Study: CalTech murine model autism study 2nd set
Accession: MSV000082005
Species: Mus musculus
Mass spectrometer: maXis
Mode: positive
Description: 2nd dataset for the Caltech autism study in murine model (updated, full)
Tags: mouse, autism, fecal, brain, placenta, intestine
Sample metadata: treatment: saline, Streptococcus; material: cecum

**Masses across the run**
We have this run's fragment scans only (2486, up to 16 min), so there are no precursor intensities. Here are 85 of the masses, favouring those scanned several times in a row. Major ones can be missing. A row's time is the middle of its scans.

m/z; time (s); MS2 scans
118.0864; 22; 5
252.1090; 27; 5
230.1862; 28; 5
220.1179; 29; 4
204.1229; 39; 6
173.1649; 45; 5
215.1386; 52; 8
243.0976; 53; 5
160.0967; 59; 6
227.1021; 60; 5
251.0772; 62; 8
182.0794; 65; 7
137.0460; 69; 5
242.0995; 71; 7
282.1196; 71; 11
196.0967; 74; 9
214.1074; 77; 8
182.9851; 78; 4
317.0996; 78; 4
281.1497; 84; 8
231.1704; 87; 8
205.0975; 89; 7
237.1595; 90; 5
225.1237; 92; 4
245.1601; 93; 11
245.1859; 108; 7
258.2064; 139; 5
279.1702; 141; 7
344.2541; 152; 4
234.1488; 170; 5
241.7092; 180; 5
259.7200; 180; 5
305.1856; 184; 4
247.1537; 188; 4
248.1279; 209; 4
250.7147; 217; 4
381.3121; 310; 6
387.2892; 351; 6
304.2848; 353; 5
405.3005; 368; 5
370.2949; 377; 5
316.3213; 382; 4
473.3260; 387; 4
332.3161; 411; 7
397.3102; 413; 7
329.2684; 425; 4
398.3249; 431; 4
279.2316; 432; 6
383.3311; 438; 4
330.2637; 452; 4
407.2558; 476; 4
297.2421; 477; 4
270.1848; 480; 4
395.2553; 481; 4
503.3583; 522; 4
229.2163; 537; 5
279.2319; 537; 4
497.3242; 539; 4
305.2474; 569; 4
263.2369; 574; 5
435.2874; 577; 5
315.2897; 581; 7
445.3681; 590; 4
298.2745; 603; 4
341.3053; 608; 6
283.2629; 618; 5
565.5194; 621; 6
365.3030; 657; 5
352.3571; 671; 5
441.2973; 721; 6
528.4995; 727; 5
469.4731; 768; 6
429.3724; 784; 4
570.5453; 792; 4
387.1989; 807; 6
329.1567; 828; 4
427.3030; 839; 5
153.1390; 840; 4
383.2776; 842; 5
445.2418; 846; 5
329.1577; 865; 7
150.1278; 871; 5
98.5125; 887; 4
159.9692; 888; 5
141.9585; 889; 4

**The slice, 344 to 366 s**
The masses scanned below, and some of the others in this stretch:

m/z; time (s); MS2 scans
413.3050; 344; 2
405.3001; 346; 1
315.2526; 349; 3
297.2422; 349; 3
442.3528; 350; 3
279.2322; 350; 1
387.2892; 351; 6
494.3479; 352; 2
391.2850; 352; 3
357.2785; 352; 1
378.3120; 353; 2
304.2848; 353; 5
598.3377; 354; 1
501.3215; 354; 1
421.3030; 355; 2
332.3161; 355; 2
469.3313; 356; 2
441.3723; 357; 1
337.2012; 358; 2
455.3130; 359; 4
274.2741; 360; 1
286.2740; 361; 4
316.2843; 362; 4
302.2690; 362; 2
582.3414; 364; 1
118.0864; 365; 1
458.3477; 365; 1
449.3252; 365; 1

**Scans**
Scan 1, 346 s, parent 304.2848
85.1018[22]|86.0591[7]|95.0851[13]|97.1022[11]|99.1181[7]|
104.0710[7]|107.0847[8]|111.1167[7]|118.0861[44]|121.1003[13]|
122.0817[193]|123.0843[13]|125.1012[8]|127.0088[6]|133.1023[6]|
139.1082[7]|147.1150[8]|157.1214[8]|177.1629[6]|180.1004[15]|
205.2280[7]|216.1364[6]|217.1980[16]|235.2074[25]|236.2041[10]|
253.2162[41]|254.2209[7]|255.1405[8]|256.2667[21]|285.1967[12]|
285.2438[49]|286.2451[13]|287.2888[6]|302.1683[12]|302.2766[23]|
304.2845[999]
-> Tentative composition C17H38NO3+. (p = 0.82)

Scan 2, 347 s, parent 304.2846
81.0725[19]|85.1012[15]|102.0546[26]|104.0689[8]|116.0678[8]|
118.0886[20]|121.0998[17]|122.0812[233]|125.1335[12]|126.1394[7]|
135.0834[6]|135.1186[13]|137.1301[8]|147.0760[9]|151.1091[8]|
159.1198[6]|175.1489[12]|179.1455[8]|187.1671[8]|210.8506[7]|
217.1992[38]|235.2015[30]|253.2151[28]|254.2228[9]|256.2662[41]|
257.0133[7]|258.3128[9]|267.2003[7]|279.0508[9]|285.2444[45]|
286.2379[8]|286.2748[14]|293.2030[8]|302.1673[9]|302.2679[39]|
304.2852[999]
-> Tentative composition C17H38NO3+. (p = 0.84)

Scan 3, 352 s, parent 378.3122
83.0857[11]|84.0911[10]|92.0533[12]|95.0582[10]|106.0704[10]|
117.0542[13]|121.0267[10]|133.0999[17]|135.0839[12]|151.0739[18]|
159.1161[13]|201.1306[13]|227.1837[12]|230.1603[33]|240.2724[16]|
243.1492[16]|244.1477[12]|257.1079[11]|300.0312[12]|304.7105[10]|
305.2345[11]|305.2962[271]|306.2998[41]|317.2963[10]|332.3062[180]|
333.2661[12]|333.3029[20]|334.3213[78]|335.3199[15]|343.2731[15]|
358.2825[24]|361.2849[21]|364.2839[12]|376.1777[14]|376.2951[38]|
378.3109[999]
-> Ion C22H40N3O2+, likely [M+H]+ of C22H39N3O2; structure open. (p = 0.91).
Ranked candidates for C22H39N3O2 [M+H]+: CCCCCCCCCCCCCCCC1NC(C(=O)O)Cc2[nH]cnc21 (in silico) 19% | not listed 81%

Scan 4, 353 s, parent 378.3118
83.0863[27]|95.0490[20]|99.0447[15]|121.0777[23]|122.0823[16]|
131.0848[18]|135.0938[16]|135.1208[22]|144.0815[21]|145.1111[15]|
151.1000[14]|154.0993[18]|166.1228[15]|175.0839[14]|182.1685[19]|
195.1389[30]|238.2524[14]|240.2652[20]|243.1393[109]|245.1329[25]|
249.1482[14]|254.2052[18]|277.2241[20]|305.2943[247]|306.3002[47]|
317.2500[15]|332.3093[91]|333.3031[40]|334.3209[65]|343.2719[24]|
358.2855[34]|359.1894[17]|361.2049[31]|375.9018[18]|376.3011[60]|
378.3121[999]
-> Losses from the precursor: CO2 to 334.3209. Ion C22H40N3O2+, likely [M+H]+ of C22H39N3O2; structure open. This scan alone may not settle the call. (p = 0.90).
Ranked candidates for C22H39N3O2 [M+H]+: CCCCCCCCCCCCCCCC1NC(C(=O)O)Cc2[nH]cnc21 (in silico) 17% | not listed 83%

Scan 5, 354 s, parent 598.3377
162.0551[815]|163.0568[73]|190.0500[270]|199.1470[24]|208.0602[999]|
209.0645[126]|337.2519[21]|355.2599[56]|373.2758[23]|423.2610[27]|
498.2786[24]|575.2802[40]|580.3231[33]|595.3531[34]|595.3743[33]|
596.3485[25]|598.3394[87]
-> Candidate ion formulas, none certain: C27H53NO11P+, score 0.66. Top candidate: [M+H]+ of C27H52NO11P.

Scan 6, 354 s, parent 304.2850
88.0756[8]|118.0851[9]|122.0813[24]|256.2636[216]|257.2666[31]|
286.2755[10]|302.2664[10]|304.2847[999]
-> [M+H]+ of C17H37NO3; a weak lead is N,N-bis(2-hydroxyethyl)tridecan-1-amine oxide, CCCCCCCCCCCCC[N+]([O-])(CCO)CCO or something close to it. (p = 0.52).
Ranked candidates for C17H37NO3 [M+H]+: N,N-bis(2-hydroxyethyl)tridecan-1-amine oxide, CCCCCCCCCCCCC[N+]([O-])(CCO)CCO 40% | not listed 60%

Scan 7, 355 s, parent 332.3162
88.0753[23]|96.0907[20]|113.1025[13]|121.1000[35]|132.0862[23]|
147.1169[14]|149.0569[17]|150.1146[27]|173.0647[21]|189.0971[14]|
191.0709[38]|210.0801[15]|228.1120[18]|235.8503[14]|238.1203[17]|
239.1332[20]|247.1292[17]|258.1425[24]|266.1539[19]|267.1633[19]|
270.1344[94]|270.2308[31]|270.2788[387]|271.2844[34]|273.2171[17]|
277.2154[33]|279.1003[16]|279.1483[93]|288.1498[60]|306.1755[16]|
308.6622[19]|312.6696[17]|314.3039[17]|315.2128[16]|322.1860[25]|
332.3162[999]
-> Tentative composition C19H42NO3+. (p = 0.84)

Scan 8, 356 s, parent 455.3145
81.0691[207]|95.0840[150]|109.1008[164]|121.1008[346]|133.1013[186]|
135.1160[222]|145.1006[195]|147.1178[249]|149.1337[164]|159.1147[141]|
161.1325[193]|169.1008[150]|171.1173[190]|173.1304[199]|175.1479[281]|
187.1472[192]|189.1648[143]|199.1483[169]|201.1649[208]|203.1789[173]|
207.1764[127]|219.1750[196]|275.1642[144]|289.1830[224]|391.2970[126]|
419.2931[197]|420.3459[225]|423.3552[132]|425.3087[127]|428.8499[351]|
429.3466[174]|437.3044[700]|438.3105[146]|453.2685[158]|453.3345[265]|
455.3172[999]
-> Losses from the precursor: H2O to 437.3044, 2 H2O to 419.2931, CH2O2 + H2O to 391.2970. Tentative composition C29H43O4+. (p = 0.84)

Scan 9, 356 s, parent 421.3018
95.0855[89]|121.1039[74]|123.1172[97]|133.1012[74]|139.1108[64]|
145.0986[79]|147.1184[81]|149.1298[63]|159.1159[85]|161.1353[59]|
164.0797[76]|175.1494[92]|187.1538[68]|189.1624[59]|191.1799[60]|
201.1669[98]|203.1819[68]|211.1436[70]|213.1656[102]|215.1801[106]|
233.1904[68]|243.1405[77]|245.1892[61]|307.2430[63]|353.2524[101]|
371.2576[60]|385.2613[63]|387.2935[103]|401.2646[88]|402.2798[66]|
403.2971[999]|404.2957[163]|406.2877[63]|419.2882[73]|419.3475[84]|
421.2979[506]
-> Low-mass fragments fit 133.1012 C10H13+, 123.1172 C9H15+, 95.0855 C7H11+.

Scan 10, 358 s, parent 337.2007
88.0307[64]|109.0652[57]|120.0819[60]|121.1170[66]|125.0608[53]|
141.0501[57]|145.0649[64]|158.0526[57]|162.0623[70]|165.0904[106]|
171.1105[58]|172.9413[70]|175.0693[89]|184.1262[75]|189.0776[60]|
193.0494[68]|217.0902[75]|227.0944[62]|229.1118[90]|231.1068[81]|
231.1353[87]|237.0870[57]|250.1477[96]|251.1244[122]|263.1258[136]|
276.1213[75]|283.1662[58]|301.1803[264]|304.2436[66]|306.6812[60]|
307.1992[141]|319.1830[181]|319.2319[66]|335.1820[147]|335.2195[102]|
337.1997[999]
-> Losses from the precursor: 2 H2O to 301.1803. Low-mass fragments fit 125.0608 C7H9O2+, 120.0819 C8H10N+. Often a marker: 120.0819 (phenylalanine immonium); isomers are possible.

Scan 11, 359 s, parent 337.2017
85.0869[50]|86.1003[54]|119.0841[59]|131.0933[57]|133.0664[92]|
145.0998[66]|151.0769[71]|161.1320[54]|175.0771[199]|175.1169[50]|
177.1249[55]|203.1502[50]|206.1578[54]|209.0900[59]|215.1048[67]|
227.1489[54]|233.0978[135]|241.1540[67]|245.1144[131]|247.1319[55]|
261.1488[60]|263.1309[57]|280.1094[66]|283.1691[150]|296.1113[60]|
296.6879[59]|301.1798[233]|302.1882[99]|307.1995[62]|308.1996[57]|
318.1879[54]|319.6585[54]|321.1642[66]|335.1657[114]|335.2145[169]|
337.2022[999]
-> Losses from the precursor: 2 H2O to 301.1798, 3 H2O to 283.1691. Ion C19H29O5+, likely [M+H]+ of C19H28O5; structure open.

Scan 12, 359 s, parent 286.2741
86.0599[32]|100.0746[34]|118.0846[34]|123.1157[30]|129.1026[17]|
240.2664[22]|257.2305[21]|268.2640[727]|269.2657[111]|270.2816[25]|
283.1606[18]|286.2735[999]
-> Losses from the precursor: H2O to 268.2640. Ion C17H36NO2+, likely [M+H]+ of C17H35NO2; structure open. This scan alone may not settle the call. (p = 0.78).
Ranked candidates for C17H35NO2 [M+H]+: 3-dehydro-15-methylhexadecasphinganine, CC(C)CCCCCCCCCCCC(=O)C(N)CO 9% | not listed 91%

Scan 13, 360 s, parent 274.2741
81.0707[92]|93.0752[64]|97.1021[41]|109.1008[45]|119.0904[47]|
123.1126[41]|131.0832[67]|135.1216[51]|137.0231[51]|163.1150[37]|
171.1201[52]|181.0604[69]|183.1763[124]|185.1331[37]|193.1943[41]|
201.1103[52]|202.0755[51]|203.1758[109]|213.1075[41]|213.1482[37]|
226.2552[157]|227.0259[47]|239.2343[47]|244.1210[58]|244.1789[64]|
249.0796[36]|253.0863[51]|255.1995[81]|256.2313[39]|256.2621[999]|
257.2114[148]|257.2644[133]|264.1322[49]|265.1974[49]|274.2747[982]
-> Losses from the precursor: H2O to 256.2621. Ion C16H36NO2+, likely [M+H]+ of C16H35NO2; structure open. (p = 0.77)

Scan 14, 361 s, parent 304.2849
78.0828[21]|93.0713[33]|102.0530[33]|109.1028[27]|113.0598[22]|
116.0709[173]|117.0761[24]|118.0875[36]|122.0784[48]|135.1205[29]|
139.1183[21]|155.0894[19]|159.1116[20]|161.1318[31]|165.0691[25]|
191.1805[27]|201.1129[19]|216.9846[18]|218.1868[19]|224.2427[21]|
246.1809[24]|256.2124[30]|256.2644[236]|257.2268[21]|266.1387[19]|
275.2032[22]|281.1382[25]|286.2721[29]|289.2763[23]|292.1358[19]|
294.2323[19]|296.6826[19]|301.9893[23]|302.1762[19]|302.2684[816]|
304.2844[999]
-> Tentative composition C17H38NO3+.

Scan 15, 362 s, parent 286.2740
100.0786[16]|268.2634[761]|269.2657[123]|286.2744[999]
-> Losses from the precursor: H2O to 268.2634. Ion C17H36NO2+, likely [M+H]+ of C17H35NO2; structure open. (p = 0.85)

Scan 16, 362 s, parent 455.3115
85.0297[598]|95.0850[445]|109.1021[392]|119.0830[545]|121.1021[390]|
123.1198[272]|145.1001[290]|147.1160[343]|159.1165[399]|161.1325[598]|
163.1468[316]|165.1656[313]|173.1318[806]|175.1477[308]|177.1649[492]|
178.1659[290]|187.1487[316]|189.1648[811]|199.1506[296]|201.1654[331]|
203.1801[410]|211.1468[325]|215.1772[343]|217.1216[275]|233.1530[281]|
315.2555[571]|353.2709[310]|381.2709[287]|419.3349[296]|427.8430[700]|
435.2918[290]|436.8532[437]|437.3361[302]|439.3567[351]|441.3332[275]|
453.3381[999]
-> Losses from the precursor: HCl to 419.3349. Low-mass fragments fit 161.1325 C12H17+, 121.1021 C9H13+, 109.1021 C8H13+, 85.0297 C4H5O2+.

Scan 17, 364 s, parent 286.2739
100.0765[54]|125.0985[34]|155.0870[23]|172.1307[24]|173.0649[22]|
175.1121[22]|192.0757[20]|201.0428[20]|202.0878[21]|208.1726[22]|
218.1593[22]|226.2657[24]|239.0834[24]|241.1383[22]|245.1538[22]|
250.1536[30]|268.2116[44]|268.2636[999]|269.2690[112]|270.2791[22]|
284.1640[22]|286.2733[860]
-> Losses from the precursor: H2O to 268.2636. Ion C17H36NO2+, likely [M+H]+ of C17H35NO2; structure open. (p = 0.87).
Ranked candidates for C17H35NO2 [M+H]+: 3-hydroxylauroyl amylamine, CCCCCCCCCC(O)CC(=O)NCCCCC 8% | not listed 92%

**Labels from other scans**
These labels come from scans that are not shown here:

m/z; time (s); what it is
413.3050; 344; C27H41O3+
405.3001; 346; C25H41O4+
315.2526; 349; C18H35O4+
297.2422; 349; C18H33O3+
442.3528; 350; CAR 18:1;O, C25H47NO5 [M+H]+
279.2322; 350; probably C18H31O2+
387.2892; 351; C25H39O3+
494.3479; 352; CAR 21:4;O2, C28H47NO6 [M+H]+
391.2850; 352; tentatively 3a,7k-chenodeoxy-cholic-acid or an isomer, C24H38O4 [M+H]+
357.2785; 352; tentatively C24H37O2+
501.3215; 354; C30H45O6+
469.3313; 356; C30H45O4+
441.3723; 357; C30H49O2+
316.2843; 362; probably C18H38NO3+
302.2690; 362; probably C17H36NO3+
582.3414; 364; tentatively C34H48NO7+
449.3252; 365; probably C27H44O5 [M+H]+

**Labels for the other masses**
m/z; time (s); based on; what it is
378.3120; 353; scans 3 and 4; probably C22H39N3O2 [M+H]+
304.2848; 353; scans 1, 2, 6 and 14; tentatively N,N-bis(2-hydroxyethyl)tridecan-1-amine oxide or an isomer, C17H37NO3 [M+H]+, usually a lab contaminant
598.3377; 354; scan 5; unknown
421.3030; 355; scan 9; unknown
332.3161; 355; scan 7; tentatively C19H42NO3+
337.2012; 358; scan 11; probably C19H28O5 [M+H]+
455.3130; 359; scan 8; tentatively C29H43O4+
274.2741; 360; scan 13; probably C16H35NO2 [M+H]+
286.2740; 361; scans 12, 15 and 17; probably C17H35NO2 [M+H]+
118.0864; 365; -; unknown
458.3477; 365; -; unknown